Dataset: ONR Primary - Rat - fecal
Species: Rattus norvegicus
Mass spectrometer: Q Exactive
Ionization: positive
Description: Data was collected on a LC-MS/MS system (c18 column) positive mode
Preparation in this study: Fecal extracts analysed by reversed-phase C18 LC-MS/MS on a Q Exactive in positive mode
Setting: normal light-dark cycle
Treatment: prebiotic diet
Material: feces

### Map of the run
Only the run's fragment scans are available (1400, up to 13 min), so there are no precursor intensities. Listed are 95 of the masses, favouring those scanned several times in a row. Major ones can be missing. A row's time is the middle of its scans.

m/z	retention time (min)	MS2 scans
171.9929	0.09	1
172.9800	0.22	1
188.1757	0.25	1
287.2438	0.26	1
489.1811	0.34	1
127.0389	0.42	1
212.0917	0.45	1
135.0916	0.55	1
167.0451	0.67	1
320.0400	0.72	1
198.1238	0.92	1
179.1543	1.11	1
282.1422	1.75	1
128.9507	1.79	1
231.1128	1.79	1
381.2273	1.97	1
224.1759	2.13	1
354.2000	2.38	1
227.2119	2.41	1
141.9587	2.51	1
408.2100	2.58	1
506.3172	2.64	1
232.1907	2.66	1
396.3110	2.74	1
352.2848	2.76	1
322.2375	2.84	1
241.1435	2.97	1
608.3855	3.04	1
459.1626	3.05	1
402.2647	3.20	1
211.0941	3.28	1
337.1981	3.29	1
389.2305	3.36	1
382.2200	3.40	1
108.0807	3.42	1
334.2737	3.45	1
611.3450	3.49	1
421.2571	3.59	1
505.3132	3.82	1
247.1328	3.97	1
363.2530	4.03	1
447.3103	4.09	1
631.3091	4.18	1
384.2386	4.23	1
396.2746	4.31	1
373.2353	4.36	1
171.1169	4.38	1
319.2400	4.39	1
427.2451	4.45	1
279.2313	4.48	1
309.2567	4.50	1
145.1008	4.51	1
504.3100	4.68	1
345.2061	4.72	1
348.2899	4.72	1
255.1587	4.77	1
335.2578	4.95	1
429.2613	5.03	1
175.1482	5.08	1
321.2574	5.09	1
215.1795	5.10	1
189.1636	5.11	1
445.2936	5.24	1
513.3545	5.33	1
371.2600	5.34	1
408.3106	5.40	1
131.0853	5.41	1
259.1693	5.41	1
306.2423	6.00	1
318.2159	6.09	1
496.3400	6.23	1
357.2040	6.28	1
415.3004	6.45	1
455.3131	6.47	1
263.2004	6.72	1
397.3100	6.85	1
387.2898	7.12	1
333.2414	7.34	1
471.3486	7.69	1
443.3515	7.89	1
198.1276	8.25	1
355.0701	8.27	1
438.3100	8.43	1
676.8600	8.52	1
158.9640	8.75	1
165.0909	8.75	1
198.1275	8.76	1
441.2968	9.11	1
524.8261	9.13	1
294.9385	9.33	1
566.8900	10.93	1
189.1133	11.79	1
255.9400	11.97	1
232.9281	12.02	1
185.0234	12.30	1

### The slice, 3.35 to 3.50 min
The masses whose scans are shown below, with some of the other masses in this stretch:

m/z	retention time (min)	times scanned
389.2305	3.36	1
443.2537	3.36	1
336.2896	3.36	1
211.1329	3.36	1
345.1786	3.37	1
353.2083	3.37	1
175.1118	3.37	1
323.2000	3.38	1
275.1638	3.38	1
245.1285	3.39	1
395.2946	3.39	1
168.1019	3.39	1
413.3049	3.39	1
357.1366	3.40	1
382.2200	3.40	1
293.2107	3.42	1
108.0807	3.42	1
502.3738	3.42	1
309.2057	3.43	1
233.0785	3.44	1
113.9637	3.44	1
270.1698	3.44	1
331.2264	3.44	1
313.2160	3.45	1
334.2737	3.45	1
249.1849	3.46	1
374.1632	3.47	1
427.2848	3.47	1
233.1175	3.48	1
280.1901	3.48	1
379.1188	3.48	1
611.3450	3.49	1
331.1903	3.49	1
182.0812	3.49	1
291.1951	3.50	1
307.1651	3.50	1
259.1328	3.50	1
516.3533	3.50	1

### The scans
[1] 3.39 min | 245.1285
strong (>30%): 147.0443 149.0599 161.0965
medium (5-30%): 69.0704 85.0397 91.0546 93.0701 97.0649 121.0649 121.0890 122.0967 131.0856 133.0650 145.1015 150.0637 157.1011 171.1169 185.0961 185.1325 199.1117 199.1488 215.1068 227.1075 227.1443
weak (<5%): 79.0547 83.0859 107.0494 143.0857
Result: Formula candidates: C14H17N2O2+, score 0.59. Under C14H17N2O2+: peaks explained: 185.0961 C13H13O+, 171.1169 C13H15+, 161.0965 C11H13O+, 157.1011 C12H13+, 149.0599 C9H9O2+, 147.0443 C9H7O2+, 145.1015 C11H13+, 143.0857 C11H11+, 133.0650 C9H9O+, 131.0856 C10H11+, 122.0967 C8H12N+, 121.0649 C8H9O+, 107.0494 C7H7O+, 97.0649 C6H9O+, 93.0701 C7H9+, 91.0546 C7H7+, 85.0397 C3H5N2O+, 83.0859 C6H11+, 79.0547 C6H7+, 69.0704 C5H9+.

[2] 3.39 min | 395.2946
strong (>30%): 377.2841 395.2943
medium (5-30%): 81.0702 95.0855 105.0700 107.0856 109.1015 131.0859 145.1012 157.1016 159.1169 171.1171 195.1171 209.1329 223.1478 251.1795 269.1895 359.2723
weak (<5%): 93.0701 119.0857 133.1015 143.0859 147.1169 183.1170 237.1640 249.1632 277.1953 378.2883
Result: Ion formula C27H39O2+; adduct and structure open. (p = 0.99). Class: Steroids and steroid derivatives.
Fragment ions: m/z 395.2943 C27H39O2+ precursor; m/z 377.2841 C27H37O+ loss of H2O; m/z 277.1953 C21H25+; m/z 269.1895 C19H25O+; m/z 251.1795 C19H23+; m/z 249.1632 C19H21+; m/z 237.1640 C18H21+; m/z 223.1478 C17H19+; m/z 209.1329 C16H17+; m/z 195.1171 C15H15+; m/z 183.1170 C14H15+; m/z 171.1171 C13H15+; m/z 159.1169 C12H15+; m/z 157.1016 C12H13+; m/z 147.1169 C11H15+; m/z 145.1012 C11H13+; m/z 143.0859 C11H11+; m/z 133.1015 C10H13+; m/z 131.0859 C10H11+; m/z 119.0857 C9H11+; m/z 109.1015 C8H13+; m/z 107.0856 C8H11+; m/z 105.0700 C8H9+; m/z 95.0855 C7H11+; m/z 93.0701 C7H9+; m/z 81.0702 C6H9+

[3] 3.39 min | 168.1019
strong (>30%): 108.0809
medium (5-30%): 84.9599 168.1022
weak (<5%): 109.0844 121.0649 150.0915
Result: Likely formula C9H13NO2 ([M+H]+, ion C9H14NO2+). (p = 0.99).
Fragment ions: m/z 168.1022 C9H14NO2+ precursor; m/z 150.0915 C9H12NO+ loss of H2O; m/z 108.0809 C7H10N+ loss of C2H4O2

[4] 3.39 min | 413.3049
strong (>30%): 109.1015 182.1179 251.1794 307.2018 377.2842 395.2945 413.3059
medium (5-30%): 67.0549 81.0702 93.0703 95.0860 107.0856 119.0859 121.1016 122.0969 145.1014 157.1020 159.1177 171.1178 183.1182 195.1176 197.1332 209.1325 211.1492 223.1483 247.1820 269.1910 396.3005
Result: Likely formula C27H44O5 ([M+H-2H2O]+, ion C27H41O3+). (p = 0.75). Class: Steroids and steroid derivatives.
Fragment ions: m/z 413.3059 C27H41O3+ precursor; m/z 395.2945 C27H39O2+ loss of H2O; m/z 377.2842 C27H37O+ loss of 2 H2O; m/z 269.1910 C19H25O+; m/z 251.1794 C19H23+; m/z 223.1483 C17H19+; m/z 211.1492 C16H19+; m/z 209.1325 C16H17+; m/z 197.1332 C15H17+; m/z 195.1176 C15H15+; m/z 171.1178 C13H15+; m/z 159.1177 C12H15+; m/z 157.1020 C12H13+; m/z 145.1014 C11H13+; m/z 121.1016 C9H13+; m/z 119.0859 C9H11+; m/z 109.1015 C8H13+; m/z 107.0856 C8H11+; m/z 95.0860 C7H11+; m/z 93.0703 C7H9+; m/z 81.0702 C6H9+; m/z 67.0549 C5H7+

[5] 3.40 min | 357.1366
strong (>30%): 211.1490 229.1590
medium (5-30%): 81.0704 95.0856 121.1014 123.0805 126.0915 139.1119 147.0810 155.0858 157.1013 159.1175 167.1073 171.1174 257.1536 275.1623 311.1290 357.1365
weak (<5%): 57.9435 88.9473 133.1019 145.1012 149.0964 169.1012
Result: Likely formula C17H24O6S ([M+H]+, ion C17H25O6S+). (p = 0.70).
Fragment ions: m/z 357.1365 C17H25O6S+ precursor; m/z 257.1536 C17H21O2+; m/z 229.1590 C16H21O+; m/z 211.1490 C16H19+; m/z 171.1174 C13H15+; m/z 169.1012 C13H13+; m/z 167.1073 C10H15O2+; m/z 159.1175 C12H15+; m/z 157.1013 C12H13+; m/z 155.0858 C12H11+; m/z 149.0964 C10H13O+; m/z 147.0810 C10H11O+; m/z 139.1119 C9H15O+; m/z 133.1019 C10H13+; m/z 123.0805 C8H11O+; m/z 121.1014 C9H13+; m/z 95.0856 C7H11+; m/z 81.0704 C6H9+

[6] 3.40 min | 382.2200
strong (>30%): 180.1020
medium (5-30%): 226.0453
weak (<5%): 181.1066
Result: Formula candidates: C18H33NNaO6+, score 0.11.

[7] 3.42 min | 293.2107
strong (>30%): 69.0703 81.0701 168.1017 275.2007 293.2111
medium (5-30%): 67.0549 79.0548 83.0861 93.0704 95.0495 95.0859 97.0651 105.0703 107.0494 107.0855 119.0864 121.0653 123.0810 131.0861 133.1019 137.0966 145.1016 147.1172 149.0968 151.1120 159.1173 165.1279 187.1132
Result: Ion formula C18H29O3+; adduct and structure open. (p = 1.00). Class: Fatty Acyls.
Fragment ions: m/z 293.2111 C18H29O3+ precursor; m/z 275.2007 C18H27O2+ loss of H2O; m/z 165.1279 C11H17O+; m/z 159.1173 C12H15+; m/z 151.1120 C10H15O+; m/z 149.0968 C10H13O+; m/z 147.1172 C11H15+; m/z 145.1016 C11H13+; m/z 137.0966 C9H13O+; m/z 133.1019 C10H13+; m/z 131.0861 C10H11+; m/z 123.0810 C8H11O+; m/z 121.0653 C8H9O+; m/z 119.0864 C9H11+; m/z 107.0855 C8H11+; m/z 107.0494 C7H7O+; m/z 105.0703 C8H9+; m/z 97.0651 C6H9O+; m/z 95.0859 C7H11+; m/z 95.0495 C6H7O+; m/z 93.0704 C7H9+; m/z 83.0861 C6H11+; m/z 81.0701 C6H9+; m/z 79.0548 C6H7+; m/z 69.0703 C5H9+; m/z 67.0549 C5H7+

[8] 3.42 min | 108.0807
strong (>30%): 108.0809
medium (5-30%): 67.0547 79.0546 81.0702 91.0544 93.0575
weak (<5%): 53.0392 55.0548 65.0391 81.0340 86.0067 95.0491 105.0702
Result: Ion formula C7H10N+; adduct and structure open. (p = 1.00).
Fragment ions: m/z 108.0809 C7H10N+ precursor; m/z 93.0575 C6H7N+•; m/z 91.0544 C7H7+ loss of NH3; m/z 81.0702 C6H9+ loss of HCN; m/z 79.0546 C6H7+ loss of CH3N; m/z 67.0547 C5H7+ loss of C2H3N; m/z 65.0391 C5H5+ loss of C2H5N; m/z 55.0548 C4H7+ loss of C3H3N; m/z 53.0392 C4H5+ loss of C3H5N

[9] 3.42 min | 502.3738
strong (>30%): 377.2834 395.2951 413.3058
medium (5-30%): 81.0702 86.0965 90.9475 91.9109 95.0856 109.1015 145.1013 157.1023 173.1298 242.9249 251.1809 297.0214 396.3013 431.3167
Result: Likely formula C27H48O7 ([M+NH4]+, ion C27H52NO7+). Much of the strong signal is not assigned to this ion.

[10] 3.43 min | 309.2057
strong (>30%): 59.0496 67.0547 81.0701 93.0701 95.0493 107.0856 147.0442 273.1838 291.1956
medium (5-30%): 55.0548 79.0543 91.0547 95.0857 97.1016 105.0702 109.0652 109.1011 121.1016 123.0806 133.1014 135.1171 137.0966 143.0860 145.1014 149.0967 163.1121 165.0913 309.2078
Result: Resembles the [M+H-2H2O]+ spectrum of FA 18:2;O3 (m/z 293.2111); the precursor differs by +O. 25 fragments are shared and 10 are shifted. That gives C18H29O4+. The scaffold is a hypothesis.
Fragment ions: m/z 309.2078 C18H29O4+ precursor; m/z 291.1956 C18H27O3+ loss of H2O; m/z 165.0913 C10H13O2+; m/z 163.1121 C11H15O+; m/z 149.0967 C10H13O+; m/z 145.1014 C11H13+; m/z 137.0966 C9H13O+; m/z 135.1171 C10H15+; m/z 133.1014 C10H13+; m/z 123.0806 C8H11O+; m/z 121.1016 C9H13+; m/z 109.1011 C8H13+; m/z 109.0652 C7H9O+; m/z 107.0856 C8H11+; m/z 105.0702 C8H9+; m/z 97.1016 C7H13+; m/z 95.0857 C7H11+; m/z 95.0493 C6H7O+; m/z 93.0701 C7H9+; m/z 91.0547 C7H7+; m/z 81.0701 C6H9+; m/z 79.0543 C6H7+; m/z 67.0547 C5H7+; m/z 55.0548 C4H7+

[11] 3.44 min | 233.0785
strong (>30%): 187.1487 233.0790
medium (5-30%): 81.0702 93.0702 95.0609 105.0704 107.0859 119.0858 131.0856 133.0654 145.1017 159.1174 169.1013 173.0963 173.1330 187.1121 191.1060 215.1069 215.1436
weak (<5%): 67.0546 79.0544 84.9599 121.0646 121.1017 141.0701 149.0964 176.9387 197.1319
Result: Likely formula C11H14O4 ([M+Na]+, ion C11H14NaO4+).

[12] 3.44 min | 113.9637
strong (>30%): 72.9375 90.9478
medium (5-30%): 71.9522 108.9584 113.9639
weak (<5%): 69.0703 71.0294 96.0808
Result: Likely iron adduct ion: FeC2H4NO+. (p = 0.97)

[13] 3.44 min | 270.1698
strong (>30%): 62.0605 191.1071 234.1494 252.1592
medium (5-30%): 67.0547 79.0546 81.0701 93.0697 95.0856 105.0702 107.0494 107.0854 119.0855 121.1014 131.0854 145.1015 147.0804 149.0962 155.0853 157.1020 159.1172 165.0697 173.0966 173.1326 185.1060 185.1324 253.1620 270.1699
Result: Ion formula C14H24NO4+; adduct and structure open. (p = 0.99).
Fragment ions: m/z 270.1699 C14H24NO4+ precursor; m/z 252.1592 C14H22NO3+ loss of H2O; m/z 234.1494 C14H20NO2+ loss of 2 H2O; m/z 191.1071 C12H15O2+; m/z 173.1326 C13H17+; m/z 173.0966 C12H13O+; m/z 159.1172 C12H15+; m/z 157.1020 C12H13+; m/z 155.0853 C12H11+; m/z 149.0962 C10H13O+; m/z 147.0804 C10H11O+; m/z 145.1015 C11H13+; m/z 131.0854 C10H11+; m/z 121.1014 C9H13+; m/z 119.0855 C9H11+; m/z 107.0854 C8H11+; m/z 107.0494 C7H7O+; m/z 105.0702 C8H9+; m/z 95.0856 C7H11+; m/z 93.0697 C7H9+; m/z 81.0701 C6H9+; m/z 79.0546 C6H7+; m/z 67.0547 C5H7+; m/z 62.0605 C2H8NO+

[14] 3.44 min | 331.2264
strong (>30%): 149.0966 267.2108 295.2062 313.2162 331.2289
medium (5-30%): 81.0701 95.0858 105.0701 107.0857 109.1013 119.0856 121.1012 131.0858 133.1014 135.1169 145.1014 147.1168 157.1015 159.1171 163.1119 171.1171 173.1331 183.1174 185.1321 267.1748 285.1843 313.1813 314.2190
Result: Likely formula C21H30O3 ([M+H]+, ion C21H31O3+). (p = 0.78).
Fragment ions: m/z 331.2289 C21H31O3+ precursor; m/z 313.2162 C21H29O2+ loss of H2O; m/z 295.2062 C21H27O+ loss of 2 H2O; m/z 285.1843 C19H25O2+ loss of C2H6O; m/z 267.2108 C20H27+ loss of CH2O2 + H2O; m/z 267.1748 C19H23O+; m/z 185.1321 C14H17+; m/z 183.1174 C14H15+; m/z 173.1331 C13H17+; m/z 171.1171 C13H15+; m/z 163.1119 C11H15O+; m/z 159.1171 C12H15+; m/z 157.1015 C12H13+; m/z 149.0966 C10H13O+; m/z 147.1168 C11H15+; m/z 145.1014 C11H13+; m/z 135.1169 C10H15+; m/z 133.1014 C10H13+; m/z 131.0858 C10H11+; m/z 121.1012 C9H13+; m/z 119.0856 C9H11+; m/z 109.1013 C8H13+; m/z 107.0857 C8H11+; m/z 105.0701 C8H9+; m/z 95.0858 C7H11+; m/z 81.0701 C6H9+

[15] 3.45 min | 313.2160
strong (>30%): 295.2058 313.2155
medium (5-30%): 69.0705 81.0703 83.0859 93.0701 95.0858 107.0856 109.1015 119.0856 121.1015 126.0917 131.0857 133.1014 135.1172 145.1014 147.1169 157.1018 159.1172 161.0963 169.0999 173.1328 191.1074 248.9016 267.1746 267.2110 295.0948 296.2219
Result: Comes out with scan 14, and the two masses fit one molecule, C21H30O3, as [M+H]+ there and [M+H-H2O]+ here. The ion is then C21H29O2+.
Fragment ions: m/z 313.2155 C21H29O2+ precursor; m/z 295.2058 C21H27O+ loss of H2O; m/z 267.2110 C20H27+ loss of CH2O2; m/z 267.1746 C19H23O+ loss of C2H6O; m/z 191.1074 C12H15O2+; m/z 173.1328 C13H17+; m/z 161.0963 C11H13O+; m/z 159.1172 C12H15+; m/z 157.1018 C12H13+; m/z 147.1169 C11H15+; m/z 145.1014 C11H13+; m/z 135.1172 C10H15+; m/z 133.1014 C10H13+; m/z 131.0857 C10H11+; m/z 121.1015 C9H13+; m/z 119.0856 C9H11+; m/z 109.1015 C8H13+; m/z 107.0856 C8H11+; m/z 95.0858 C7H11+; m/z 93.0701 C7H9+; m/z 83.0859 C6H11+; m/z 81.0703 C6H9+; m/z 69.0705 C5H9+

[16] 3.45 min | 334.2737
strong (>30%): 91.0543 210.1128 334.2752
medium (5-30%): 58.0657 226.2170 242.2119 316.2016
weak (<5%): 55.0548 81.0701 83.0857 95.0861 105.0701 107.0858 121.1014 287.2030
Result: Likely formula C21H36NO2 ([M]+, ion C21H36NO2+). (p = 0.95).
Fragment ions: m/z 334.2752 C21H36NO2+ precursor; m/z 242.2119 C14H28NO2+ loss of C7H8; m/z 226.2170 C14H28NO+; m/z 91.0543 C7H7+; m/z 83.0857 C6H11+; m/z 81.0701 C6H9+; m/z 58.0657 C3H8N+
Possible structures for C21H36NO2 [M]+ (probability): C[N+](C)(CCCCCCCCCCCC(=O)O)Cc1ccccc1 (in silico): 0.22; something else: 0.78

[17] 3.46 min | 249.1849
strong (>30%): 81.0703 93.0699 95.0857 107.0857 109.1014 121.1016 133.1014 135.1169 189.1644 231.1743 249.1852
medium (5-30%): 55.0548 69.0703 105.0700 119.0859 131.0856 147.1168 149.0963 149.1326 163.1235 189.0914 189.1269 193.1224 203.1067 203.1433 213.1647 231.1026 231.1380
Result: Ion formula C16H25O2+; adduct and structure open. (p = 1.00).
Fragment ions: m/z 249.1852 C16H25O2+ precursor; m/z 231.1743 C16H23O+ loss of H2O; m/z 213.1647 C16H21+ loss of 2 H2O; m/z 203.1433 C14H19O+ loss of C2H6O; m/z 193.1224 C12H17O2+ loss of C4H8; m/z 189.1644 C14H21+ loss of C2H4O2; m/z 189.1269 C13H17O+ loss of C3H8O; m/z 149.1326 C11H17+; m/z 149.0963 C10H13O+; m/z 147.1168 C11H15+; m/z 135.1169 C10H15+; m/z 133.1014 C10H13+; m/z 131.0856 C10H11+; m/z 121.1016 C9H13+; m/z 119.0859 C9H11+; m/z 109.1014 C8H13+; m/z 107.0857 C8H11+; m/z 105.0700 C8H9+; m/z 95.0857 C7H11+; m/z 93.0699 C7H9+; m/z 81.0703 C6H9+; m/z 69.0703 C5H9+; m/z 55.0548 C4H7+

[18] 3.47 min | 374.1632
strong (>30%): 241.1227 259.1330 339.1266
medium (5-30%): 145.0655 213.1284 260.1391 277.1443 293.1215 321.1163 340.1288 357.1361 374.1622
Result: Elutes with scan 5, and the two masses fit one molecule, C17H24O6S, as [M+H]+ there and [M+NH4]+ here. So this ion is probably C17H28NO6S+.
Fragment ions: m/z 374.1622 C17H28NO6S+ precursor; m/z 357.1361 C17H25O6S+ loss of NH3; m/z 339.1266 C17H23O5S+ loss of H2O + NH3; m/z 321.1163 C17H21O4S+ loss of 2 H2O + NH3; m/z 293.1215 C16H21O3S+; m/z 277.1443 C16H21O4+; m/z 259.1330 C16H19O3+; m/z 241.1227 C16H17O2+; m/z 213.1284 C15H17O+; m/z 145.0655 C10H9O+

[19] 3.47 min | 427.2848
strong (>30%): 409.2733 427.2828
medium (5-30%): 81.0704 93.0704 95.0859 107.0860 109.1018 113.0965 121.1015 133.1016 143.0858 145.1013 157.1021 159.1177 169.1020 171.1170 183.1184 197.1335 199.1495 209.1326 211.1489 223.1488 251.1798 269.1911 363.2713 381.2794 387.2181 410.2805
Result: Ion formula C27H39O4+; adduct and structure open. (p = 1.00). Class: Steroids and steroid derivatives.
Fragment ions: m/z 427.2828 C27H39O4+ precursor; m/z 409.2733 C27H37O3+ loss of H2O; m/z 381.2794 C26H37O2+ loss of CH2O2; m/z 269.1911 C19H25O+; m/z 251.1798 C19H23+; m/z 223.1488 C17H19+; m/z 211.1489 C16H19+; m/z 209.1326 C16H17+; m/z 197.1335 C15H17+; m/z 171.1170 C13H15+; m/z 169.1020 C13H13+; m/z 159.1177 C12H15+; m/z 157.1021 C12H13+; m/z 145.1013 C11H13+; m/z 143.0858 C11H11+; m/z 133.1016 C10H13+; m/z 121.1015 C9H13+; m/z 113.0965 C7H13O+; m/z 109.1018 C8H13+; m/z 107.0860 C8H11+; m/z 95.0859 C7H11+; m/z 93.0704 C7H9+; m/z 81.0704 C6H9+

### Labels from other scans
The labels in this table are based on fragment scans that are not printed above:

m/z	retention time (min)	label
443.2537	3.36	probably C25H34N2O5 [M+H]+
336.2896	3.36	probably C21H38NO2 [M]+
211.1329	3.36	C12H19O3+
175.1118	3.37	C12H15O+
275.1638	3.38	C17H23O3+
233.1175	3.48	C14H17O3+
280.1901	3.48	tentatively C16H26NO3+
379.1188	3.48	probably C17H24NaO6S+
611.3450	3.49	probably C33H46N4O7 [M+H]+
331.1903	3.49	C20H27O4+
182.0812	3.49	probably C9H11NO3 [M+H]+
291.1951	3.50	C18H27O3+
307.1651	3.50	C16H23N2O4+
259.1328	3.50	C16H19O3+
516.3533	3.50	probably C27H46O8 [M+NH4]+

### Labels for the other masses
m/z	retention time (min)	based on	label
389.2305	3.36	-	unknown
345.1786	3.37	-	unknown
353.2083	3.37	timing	probably [M+Na]+ of the molecule that gives 331.2264 (C21H30O3)
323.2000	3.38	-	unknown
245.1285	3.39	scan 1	unknown
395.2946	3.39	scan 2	C27H39O2+
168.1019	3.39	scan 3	probably C9H13NO2 [M+H]+
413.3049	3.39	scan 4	probably C27H44O5 [M+H-2H2O]+
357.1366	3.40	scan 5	probably C17H24O6S [M+H]+
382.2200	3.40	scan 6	unknown
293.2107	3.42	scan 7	C18H29O3+
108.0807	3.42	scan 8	C7H10N+
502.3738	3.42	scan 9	probably C27H48O7 [M+NH4]+ (the spectrum may be mixed)
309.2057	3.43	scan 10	C18H29O4+
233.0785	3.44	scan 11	probably C11H14O4 [M+Na]+
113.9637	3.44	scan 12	probably an iron adduct ion
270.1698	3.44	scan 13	C14H24NO4+
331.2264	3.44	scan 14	probably C21H30O3 [M+H]+
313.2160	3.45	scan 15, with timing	probably [M+H-H2O]+ of the molecule that gives 331.2264 (C21H30O3)
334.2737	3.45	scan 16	probably C21H36NO2 [M]+
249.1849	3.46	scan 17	C16H25O2+
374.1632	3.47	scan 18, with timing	probably [M+NH4]+ of the molecule that gives 357.1366 (C17H24O6S)
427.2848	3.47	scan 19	C27H39O4+

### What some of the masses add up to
- At 3.40 min, 2 masses probably come from one molecule, C17H24O6S: 357.1366 [M+H]+ and 374.1632 [M+NH4]+.
- At 3.44 min, 3 masses probably come from one molecule, C21H30O3: 331.2264 [M+H]+, 353.2083 [M+Na]+ and 313.2160 [M+H-H2O]+.